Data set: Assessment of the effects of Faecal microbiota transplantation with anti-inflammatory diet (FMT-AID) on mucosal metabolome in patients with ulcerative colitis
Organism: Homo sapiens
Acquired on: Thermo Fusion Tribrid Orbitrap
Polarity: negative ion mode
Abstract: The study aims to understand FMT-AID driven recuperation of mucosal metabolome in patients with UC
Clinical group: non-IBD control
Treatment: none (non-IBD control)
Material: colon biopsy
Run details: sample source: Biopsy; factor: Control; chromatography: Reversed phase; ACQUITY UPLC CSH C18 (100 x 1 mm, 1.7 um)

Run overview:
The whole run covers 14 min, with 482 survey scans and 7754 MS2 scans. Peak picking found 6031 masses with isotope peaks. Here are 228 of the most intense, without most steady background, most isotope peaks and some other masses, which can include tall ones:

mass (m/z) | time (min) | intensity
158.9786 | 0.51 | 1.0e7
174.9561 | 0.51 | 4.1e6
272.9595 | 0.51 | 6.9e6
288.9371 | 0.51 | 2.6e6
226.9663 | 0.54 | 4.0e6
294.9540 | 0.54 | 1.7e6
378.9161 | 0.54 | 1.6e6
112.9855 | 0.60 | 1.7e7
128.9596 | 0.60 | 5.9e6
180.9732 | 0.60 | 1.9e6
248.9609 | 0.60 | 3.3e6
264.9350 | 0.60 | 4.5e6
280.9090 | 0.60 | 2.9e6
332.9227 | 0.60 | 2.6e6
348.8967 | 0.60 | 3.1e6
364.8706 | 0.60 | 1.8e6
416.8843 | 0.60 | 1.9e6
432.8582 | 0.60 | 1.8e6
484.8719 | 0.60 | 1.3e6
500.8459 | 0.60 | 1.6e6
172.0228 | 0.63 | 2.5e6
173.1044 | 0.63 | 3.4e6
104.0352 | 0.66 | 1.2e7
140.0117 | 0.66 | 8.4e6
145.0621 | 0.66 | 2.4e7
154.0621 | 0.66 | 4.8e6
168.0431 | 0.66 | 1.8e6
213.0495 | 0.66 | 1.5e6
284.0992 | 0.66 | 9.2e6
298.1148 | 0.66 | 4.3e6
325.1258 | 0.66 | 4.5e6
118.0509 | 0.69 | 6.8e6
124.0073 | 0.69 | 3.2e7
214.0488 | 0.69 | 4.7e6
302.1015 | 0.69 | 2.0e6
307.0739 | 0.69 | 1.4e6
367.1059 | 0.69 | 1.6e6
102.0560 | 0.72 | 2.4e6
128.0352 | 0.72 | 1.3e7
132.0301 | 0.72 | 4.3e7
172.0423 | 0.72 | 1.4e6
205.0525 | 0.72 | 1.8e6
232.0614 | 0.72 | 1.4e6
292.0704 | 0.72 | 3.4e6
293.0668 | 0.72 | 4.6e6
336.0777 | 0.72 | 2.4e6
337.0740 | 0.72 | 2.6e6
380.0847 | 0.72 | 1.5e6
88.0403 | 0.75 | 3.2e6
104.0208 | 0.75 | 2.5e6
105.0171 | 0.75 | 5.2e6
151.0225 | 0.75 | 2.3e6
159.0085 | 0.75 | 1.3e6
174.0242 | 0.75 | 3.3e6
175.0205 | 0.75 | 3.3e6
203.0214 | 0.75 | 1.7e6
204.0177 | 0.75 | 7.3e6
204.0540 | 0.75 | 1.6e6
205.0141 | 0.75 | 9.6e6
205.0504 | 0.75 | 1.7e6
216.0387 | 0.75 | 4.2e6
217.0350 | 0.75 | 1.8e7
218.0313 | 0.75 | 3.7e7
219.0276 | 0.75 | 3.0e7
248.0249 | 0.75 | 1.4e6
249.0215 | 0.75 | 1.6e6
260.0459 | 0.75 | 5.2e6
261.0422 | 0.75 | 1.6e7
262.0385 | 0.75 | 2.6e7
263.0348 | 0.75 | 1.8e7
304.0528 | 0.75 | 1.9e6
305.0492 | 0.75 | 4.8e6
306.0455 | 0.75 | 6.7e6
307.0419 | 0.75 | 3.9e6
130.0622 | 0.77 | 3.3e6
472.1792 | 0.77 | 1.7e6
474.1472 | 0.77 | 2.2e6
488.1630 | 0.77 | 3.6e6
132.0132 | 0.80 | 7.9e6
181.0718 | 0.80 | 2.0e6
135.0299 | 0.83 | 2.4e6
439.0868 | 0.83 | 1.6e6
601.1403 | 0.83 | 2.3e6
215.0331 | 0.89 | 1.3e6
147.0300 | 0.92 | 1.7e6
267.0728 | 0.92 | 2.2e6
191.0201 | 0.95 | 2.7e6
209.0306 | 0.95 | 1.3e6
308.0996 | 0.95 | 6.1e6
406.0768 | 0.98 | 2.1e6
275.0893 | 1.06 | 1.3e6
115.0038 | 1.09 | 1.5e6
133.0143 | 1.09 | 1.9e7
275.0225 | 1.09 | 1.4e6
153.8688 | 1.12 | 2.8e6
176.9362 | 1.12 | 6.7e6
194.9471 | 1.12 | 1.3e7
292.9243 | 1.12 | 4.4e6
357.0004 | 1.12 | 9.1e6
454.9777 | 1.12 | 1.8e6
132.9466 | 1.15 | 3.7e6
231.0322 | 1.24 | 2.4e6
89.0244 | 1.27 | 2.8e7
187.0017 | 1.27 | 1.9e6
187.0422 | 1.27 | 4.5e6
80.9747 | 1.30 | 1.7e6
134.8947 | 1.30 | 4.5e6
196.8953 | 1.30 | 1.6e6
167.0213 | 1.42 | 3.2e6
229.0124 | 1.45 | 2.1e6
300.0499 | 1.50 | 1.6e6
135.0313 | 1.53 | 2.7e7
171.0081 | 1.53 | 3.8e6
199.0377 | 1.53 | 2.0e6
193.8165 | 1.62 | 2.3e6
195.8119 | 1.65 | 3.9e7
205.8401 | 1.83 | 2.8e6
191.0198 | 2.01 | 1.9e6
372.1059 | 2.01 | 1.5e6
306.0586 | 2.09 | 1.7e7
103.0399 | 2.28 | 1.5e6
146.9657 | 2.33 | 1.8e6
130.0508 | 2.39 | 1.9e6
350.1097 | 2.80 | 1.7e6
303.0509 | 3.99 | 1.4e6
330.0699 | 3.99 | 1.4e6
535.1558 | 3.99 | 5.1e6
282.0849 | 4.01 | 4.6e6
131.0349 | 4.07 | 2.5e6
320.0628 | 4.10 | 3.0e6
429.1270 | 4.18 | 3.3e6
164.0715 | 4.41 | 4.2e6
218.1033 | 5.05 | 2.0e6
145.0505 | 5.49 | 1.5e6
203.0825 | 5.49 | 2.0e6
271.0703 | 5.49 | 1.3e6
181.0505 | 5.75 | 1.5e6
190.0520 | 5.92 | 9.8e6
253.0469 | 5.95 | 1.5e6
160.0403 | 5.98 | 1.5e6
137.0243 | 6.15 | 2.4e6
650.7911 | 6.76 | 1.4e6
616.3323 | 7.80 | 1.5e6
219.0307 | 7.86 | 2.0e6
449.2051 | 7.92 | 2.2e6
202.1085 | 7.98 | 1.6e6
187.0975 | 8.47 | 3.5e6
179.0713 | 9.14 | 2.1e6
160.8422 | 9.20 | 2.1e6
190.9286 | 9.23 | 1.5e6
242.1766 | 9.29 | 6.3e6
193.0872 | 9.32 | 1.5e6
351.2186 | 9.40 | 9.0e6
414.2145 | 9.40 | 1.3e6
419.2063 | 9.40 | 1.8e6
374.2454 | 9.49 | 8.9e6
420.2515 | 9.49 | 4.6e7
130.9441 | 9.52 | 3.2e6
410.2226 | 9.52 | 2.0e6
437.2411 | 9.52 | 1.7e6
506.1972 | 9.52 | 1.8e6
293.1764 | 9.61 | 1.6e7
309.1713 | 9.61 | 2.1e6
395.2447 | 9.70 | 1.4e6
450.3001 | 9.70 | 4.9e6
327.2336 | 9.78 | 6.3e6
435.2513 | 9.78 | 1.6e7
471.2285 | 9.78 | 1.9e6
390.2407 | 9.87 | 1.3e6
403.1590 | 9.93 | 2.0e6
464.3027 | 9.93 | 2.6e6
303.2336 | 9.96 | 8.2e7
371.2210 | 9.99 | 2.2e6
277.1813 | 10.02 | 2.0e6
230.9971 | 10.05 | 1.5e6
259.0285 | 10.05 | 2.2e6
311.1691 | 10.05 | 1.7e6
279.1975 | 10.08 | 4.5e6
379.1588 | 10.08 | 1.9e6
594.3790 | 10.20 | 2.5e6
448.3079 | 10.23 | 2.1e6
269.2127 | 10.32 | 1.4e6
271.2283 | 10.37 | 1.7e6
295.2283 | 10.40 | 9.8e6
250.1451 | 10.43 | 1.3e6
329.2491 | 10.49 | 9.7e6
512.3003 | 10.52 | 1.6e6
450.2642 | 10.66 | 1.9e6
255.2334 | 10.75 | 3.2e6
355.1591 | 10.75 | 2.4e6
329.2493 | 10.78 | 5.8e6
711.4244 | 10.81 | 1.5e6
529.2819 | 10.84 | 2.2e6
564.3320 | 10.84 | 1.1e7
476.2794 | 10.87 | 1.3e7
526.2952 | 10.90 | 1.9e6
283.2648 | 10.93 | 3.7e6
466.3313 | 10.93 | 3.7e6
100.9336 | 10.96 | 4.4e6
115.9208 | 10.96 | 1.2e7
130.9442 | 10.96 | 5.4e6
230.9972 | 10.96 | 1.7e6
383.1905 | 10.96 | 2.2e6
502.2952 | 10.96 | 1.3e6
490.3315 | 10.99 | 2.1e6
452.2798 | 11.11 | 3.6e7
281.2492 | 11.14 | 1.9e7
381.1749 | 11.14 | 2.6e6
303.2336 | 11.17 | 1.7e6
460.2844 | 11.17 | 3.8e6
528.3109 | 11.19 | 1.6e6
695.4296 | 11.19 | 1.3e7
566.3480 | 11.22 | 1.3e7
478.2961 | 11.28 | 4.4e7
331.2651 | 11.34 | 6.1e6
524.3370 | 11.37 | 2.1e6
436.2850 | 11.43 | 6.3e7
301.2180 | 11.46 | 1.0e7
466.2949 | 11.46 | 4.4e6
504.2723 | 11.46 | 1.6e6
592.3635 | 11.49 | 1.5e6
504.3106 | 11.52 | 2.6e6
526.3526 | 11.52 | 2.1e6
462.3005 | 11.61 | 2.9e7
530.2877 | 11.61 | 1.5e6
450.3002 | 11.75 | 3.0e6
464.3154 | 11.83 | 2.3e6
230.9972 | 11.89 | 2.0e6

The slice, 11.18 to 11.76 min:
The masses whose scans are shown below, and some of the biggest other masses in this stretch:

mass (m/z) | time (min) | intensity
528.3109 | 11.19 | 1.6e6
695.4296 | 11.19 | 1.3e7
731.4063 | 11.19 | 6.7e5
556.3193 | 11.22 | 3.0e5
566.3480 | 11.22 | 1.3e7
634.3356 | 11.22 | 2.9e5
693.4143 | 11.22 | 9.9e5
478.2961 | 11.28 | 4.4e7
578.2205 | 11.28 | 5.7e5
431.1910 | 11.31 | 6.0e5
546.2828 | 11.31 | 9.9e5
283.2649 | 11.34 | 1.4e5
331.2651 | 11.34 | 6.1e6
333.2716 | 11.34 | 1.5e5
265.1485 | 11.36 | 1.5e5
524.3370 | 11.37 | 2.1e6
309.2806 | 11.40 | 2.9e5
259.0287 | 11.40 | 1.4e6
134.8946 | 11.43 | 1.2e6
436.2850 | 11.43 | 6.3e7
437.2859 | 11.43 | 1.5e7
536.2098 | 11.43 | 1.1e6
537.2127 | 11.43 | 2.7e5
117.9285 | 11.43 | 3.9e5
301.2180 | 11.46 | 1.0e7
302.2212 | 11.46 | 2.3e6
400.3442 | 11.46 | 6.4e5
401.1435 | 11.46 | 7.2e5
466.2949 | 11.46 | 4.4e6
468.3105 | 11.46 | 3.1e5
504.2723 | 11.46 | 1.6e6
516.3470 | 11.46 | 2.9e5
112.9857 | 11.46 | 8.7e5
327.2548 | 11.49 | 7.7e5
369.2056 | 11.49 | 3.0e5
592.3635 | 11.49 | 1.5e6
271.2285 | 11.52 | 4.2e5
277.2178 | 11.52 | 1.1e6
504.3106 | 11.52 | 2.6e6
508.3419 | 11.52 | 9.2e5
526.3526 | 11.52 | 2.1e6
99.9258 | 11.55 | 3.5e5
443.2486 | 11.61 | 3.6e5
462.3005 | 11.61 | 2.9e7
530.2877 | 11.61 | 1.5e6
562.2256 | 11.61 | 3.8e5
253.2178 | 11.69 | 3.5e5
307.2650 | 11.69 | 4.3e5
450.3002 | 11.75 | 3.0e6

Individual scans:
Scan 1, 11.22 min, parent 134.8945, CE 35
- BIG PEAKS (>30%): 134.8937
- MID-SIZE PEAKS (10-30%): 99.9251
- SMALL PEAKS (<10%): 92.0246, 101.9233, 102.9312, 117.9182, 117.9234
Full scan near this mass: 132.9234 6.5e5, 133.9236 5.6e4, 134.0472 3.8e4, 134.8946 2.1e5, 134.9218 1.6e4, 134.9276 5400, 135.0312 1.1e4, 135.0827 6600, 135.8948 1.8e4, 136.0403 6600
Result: Reads as inorganic or metal-containing ion.

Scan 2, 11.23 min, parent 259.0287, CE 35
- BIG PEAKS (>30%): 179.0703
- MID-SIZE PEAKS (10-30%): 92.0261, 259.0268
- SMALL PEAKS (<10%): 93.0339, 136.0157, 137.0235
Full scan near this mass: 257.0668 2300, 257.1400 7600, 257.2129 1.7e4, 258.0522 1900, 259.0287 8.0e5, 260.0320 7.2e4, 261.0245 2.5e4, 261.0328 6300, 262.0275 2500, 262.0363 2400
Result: [M-H]- of C10H12O6S, probably propyl 4-hydroxybenzoate sulfate, CCCOC(=O)c1ccc(OS(=O)(=O)O)cc1.
Peaks: 259.0268 C10H11O6S- precursor; 179.0703 C10H11O3- (*Oc1ccc(C(=O)OCCC)cc1); 137.0235 C7H5O3-; 93.0339 C6H5O-; 92.0261 C6H4O-•
Chance of each structure for C10H12O6S [M-H]-: propyl 4-hydroxybenzoate sulfate, CCCOC(=O)c1ccc(OS(=O)(=O)O)cc1, p=0.76; not listed, p=0.24

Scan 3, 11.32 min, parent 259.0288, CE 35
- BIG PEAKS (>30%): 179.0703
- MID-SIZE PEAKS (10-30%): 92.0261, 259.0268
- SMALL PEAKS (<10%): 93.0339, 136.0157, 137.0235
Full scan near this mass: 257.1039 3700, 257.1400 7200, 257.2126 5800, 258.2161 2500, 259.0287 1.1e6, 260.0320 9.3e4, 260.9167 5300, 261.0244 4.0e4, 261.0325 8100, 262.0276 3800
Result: [M-H]- of C10H12O6S, probably propyl 4-hydroxybenzoate sulfate, CCCOC(=O)c1ccc(OS(=O)(=O)O)cc1.
Peaks: 259.0268 C10H11O6S- precursor; 179.0703 C10H11O3- (*Oc1ccc(C(=O)OCCC)cc1); 137.0235 C7H5O3-; 93.0339 C6H5O-; 92.0261 C6H4O-•
Chance of each structure for C10H12O6S [M-H]-: propyl 4-hydroxybenzoate sulfate, CCCOC(=O)c1ccc(OS(=O)(=O)O)cc1, p=0.76; not listed, p=0.24

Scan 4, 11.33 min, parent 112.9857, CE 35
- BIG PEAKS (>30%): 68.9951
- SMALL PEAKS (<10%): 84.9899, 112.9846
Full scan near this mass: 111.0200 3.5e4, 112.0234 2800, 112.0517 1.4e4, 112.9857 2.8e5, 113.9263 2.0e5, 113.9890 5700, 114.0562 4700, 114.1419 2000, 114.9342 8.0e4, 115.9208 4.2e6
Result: [M-H]- of C2HF3O2, probably Trifluoroacetic acid, O=C(O)C(F)(F)F. Class: Carboxylic acids and derivatives.
Peaks: 112.9846 C2F3O2- precursor; 84.9899 CF3O- (CO lost); 68.9951 CF3- (CO2 lost)
Chance of each structure for C2HF3O2 [M-H]-: Trifluoroacetic acid, O=C(O)C(F)(F)F, p=0.81; not listed, p=0.19

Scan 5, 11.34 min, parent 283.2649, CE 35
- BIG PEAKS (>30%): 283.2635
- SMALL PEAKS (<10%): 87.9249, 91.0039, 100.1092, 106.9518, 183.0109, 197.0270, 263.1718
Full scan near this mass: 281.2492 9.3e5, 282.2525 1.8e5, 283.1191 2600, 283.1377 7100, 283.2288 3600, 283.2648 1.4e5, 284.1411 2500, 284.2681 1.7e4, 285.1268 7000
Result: Tentative composition C18H35O2-. Possibly formed in the source.

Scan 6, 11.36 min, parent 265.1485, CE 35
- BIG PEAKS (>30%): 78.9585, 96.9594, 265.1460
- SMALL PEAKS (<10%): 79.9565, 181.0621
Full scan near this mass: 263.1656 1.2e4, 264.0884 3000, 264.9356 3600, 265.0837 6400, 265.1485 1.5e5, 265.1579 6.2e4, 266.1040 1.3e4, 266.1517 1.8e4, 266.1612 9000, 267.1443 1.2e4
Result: [M-H]- of C12H26O4S; probably Dodecyl sulfate, CCCCCCCCCCCCOS(=O)(=O)O or a near isomer. Class: Organic sulfuric acids and derivatives.
Peaks: 265.1460 C12H25O4S- precursor; 96.9594 HO4S-

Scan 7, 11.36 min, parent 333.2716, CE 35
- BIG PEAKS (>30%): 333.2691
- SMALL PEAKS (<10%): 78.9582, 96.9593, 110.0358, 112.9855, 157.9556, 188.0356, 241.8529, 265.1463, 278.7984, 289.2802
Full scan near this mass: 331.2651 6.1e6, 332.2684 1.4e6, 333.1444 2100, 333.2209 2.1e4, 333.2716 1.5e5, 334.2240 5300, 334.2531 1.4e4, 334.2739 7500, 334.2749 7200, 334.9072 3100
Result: Tentative composition C22H35O2-. The selected precursor is its M+2 isotope peak.

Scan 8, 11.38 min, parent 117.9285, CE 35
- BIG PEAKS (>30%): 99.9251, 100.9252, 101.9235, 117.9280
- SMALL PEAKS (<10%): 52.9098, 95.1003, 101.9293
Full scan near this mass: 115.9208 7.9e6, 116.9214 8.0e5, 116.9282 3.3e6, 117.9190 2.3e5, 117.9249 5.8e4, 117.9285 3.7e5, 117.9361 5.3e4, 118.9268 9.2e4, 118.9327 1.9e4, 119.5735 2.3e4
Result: Reads as inorganic or metal-containing ion. A better scan would help confirm this.

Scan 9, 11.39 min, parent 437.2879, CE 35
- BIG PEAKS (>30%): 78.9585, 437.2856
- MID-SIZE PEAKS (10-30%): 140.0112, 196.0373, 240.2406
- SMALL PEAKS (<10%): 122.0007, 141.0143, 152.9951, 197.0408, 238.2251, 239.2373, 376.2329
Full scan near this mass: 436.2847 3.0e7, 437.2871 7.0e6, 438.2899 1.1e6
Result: The ion is C21H43NO6P-. Class: Glycerophospholipids. The selected precursor is its M+1 isotope peak.

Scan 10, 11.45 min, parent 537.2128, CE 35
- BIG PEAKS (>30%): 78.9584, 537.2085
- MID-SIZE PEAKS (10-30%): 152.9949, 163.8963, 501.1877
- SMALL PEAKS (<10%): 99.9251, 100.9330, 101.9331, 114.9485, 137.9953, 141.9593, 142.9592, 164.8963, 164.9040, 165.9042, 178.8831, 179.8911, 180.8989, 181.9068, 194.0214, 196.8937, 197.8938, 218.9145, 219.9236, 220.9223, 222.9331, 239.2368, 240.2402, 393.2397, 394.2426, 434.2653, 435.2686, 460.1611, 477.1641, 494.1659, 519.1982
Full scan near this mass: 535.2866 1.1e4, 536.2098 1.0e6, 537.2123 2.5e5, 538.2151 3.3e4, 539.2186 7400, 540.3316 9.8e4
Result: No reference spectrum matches. Formula: undetermined. Neutral losses: H2O to 519.1982, 2 H2O to 501.1877.

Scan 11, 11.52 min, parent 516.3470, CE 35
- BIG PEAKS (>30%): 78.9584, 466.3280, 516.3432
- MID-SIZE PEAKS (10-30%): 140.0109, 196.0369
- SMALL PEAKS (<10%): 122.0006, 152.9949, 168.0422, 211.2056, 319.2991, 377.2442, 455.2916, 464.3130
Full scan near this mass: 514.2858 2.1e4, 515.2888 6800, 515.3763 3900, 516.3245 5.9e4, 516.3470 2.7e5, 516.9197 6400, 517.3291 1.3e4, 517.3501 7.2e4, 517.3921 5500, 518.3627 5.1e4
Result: Likely the lipid LPE O-22:3 (C27H52NO6P, [M-H]-).
Peaks: 516.3432 C27H51NO6P- precursor; 466.3280 C23H49NO6P- (C4H2 lost); 455.2916 C25H44O5P- (C2H7NO lost); 377.2442 C19H38O5P-; 319.2991 C22H39O-; 196.0369 C5H11NO5P-; 168.0422 C4H11NO4P-; 152.9949 C3H6O5P-; 140.0109 C2H7NO4P-; 78.9584 O3P-

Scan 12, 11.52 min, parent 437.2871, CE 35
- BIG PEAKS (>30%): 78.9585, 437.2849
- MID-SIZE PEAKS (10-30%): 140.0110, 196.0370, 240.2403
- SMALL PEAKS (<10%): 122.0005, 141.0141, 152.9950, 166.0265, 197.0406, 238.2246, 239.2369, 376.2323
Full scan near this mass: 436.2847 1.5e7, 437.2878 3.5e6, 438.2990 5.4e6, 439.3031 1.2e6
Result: The ion is C21H43NO6P-. Class: Glycerophospholipids. The selected precursor is its M+1 isotope peak.

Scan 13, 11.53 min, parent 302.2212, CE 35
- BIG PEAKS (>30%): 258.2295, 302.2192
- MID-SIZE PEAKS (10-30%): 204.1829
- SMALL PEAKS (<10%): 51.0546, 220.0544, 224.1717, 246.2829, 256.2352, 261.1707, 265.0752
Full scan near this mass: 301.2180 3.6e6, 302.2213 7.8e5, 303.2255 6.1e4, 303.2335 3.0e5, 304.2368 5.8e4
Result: The ion is C20H29O2-. The selected precursor is its M+1 isotope peak.

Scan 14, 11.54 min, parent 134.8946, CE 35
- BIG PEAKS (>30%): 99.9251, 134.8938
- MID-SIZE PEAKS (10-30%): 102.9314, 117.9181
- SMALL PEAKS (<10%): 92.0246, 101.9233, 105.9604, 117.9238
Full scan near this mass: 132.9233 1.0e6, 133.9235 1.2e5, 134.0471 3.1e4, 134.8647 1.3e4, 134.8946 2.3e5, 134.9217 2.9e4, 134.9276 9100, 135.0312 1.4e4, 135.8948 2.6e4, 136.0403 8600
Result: Reads as inorganic or metal-containing ion.

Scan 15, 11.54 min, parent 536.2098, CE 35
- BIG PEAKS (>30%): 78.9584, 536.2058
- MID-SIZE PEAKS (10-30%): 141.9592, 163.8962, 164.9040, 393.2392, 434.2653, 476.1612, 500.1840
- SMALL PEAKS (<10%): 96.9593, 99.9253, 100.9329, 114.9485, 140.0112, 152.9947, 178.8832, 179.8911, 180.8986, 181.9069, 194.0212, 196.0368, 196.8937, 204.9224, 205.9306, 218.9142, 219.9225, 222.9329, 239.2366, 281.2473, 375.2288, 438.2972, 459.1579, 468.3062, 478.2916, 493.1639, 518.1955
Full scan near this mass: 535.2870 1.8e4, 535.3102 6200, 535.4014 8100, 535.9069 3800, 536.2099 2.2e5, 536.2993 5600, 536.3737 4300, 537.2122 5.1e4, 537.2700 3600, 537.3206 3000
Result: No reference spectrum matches. Formula: undetermined. Neutral losses: H2O to 518.1955, 2 H2O to 500.1840.

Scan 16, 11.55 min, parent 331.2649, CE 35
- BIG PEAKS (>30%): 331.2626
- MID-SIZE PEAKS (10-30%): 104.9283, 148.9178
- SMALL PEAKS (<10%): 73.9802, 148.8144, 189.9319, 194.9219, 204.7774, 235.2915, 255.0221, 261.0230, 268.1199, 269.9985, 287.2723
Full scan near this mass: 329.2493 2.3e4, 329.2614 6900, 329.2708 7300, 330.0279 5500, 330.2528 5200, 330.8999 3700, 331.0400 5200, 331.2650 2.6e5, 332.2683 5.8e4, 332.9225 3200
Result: The ion is C22H35O2-.

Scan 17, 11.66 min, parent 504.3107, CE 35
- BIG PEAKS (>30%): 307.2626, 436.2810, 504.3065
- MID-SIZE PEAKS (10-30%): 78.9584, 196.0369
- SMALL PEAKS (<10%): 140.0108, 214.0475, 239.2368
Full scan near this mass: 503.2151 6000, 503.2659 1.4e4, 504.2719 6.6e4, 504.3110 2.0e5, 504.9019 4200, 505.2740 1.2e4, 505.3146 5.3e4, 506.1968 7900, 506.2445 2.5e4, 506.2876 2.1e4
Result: Fragments are those of a lysophosphatidylethanolamine. Mass fits LPE 20:2, C25H48NO7P, as [M-H]-.
Peaks: 504.3065 C25H47NO7P- precursor; 436.2810 C21H43NO6P- (C4H4O lost); 307.2626 C20H35O2-; 239.2368 C16H31O-; 196.0369 C5H11NO5P-; 140.0108 C2H7NO4P-; 78.9584 O3P-

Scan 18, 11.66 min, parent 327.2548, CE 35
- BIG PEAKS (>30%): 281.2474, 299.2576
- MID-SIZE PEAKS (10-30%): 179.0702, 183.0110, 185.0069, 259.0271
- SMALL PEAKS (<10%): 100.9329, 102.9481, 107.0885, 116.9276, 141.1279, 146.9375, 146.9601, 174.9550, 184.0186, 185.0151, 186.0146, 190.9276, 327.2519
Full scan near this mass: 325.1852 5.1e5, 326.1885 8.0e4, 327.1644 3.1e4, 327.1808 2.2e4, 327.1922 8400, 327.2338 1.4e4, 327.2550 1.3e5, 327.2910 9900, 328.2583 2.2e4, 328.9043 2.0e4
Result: The ion is C19H35O4-.
Peaks: 327.2519 C19H35O4- precursor; 299.2576 C18H35O3- (CO lost); 281.2474 C18H33O2- (CH2O2 lost)

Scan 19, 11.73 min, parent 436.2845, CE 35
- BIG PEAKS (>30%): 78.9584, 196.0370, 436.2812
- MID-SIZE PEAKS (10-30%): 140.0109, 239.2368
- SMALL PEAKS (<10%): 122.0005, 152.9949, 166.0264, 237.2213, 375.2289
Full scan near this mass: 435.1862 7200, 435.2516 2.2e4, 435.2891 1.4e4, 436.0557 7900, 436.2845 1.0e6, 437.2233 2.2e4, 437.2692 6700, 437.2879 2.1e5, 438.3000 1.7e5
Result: The ion is C21H43NO6P-. Class: Glycerophospholipids.
Peaks: 436.2812 C21H43NO6P- precursor; 375.2289 C19H36O5P- (C2H7NO lost); 239.2368 C16H31O-; 237.2213 C16H29O-; 196.0370 C5H11NO5P-; 152.9949 C3H6O5P-; 140.0109 C2H7NO4P-; 122.0005 C2H5NO3P-; 78.9584 O3P-

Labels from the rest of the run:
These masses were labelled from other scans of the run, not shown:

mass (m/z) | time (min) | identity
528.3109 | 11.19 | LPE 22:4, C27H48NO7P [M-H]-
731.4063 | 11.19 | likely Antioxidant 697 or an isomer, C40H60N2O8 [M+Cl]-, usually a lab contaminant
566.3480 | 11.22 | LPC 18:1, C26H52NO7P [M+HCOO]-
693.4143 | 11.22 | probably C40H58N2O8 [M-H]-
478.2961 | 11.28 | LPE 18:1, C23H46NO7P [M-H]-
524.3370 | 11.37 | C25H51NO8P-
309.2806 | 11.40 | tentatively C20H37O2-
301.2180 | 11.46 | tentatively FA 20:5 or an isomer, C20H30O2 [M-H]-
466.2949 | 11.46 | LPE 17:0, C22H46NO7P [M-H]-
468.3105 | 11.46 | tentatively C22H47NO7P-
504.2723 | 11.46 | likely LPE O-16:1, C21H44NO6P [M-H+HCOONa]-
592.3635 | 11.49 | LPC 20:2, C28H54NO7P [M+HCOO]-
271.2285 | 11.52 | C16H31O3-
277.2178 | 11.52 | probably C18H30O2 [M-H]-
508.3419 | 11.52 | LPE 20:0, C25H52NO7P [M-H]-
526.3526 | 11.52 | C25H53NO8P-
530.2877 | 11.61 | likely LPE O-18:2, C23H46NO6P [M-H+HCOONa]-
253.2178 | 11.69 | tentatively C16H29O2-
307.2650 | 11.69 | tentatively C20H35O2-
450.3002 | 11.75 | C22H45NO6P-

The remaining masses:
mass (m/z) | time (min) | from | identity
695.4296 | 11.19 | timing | probably [M-H]- of the molecule that gives 731.4063 (likely Antioxidant 697 or an isomer), usually a lab contaminant
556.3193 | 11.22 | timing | probably [M+Cl]- of the molecule that gives 566.3480 (LPC 18:1)
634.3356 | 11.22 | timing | probably [M+HCOO+HCOONa]- of the molecule that gives 566.3480 (LPC 18:1)
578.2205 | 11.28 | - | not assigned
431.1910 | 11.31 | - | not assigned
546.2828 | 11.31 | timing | probably [M-H+HCOONa]- of the molecule that gives 478.2961 (LPE 18:1)
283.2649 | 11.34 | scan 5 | tentatively C18H35O2-
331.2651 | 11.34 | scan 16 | probably C22H35O2-
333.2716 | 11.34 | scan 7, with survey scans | probably an isotope peak of 331.2651
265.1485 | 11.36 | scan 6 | likely Dodecyl sulfate or an isomer, C12H26O4S [M-H]-, usually a lab contaminant
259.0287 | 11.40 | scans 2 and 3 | likely propyl 4-hydroxybenzoate sulfate, C10H12O6S [M-H]-
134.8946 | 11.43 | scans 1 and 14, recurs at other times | probably an inorganic or metal-containing ion (perhaps background, or a peak's tail)
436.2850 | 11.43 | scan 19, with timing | probably [M-H]- of the molecule that gives 504.2723 (likely LPE O-16:1)
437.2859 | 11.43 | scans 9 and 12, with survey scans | probably an isotope peak of 436.2850
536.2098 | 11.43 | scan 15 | not assigned
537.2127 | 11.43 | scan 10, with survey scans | probably an isotope peak of 536.2098
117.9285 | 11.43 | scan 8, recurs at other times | probably an inorganic or metal-containing ion (perhaps background, or a peak's tail)
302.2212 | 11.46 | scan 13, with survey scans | probably an isotope peak of 301.2180
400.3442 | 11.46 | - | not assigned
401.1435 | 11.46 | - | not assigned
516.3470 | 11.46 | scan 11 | likely LPE O-22:3, C27H52NO6P [M-H]-
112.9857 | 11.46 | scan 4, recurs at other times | likely Trifluoroacetic acid, C2HF3O2 [M-H]-, usually a lab contaminant (perhaps background, or a peak's tail)
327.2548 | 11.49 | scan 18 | C19H35O4-
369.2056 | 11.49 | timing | probably [M-H+HCOONa]- of the molecule that gives 301.2180 (tentatively FA 20:5 or an isomer)
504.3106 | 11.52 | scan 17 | LPE 20:2, C25H48NO7P [M-H]-
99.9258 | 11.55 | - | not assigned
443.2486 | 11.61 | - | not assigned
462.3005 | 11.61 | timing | probably [M-H]- of the molecule that gives 530.2877 (likely LPE O-18:2)
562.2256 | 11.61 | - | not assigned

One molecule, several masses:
- At 11.19 min, 2 masses probably come from one molecule, likely Antioxidant 697 or an isomer (C40H60N2O8), usually a lab contaminant: 731.4063 [M+Cl]- and 695.4296 [M-H]-.
- At 11.22 min, 3 masses probably come from one molecule, LPC 18:1 (C26H52NO7P): 566.3480 [M+HCOO]-, 556.3193 [M+Cl]- and 634.3356 [M+HCOO+HCOONa]-.
- At 11.28 min, 2 masses probably come from one molecule, LPE 18:1 (C23H46NO7P): 478.2961 [M-H]- and 546.2828 [M-H+HCOONa]-.
- At 11.46 min, 2 masses probably come from one molecule, likely LPE O-16:1 (C21H44NO6P): 504.2723 [M-H+HCOONa]- and 436.2850 [M-H]-.
- At 11.46 min, 2 masses probably come from one molecule, tentatively FA 20:5 or an isomer (C20H30O2): 301.2180 [M-H]- and 369.2056 [M-H+HCOONa]-.
- At 11.61 min, 2 masses probably come from one molecule, likely LPE O-18:2 (C23H46NO6P): 530.2877 [M-H+HCOONa]- and 462.3005 [M-H]-.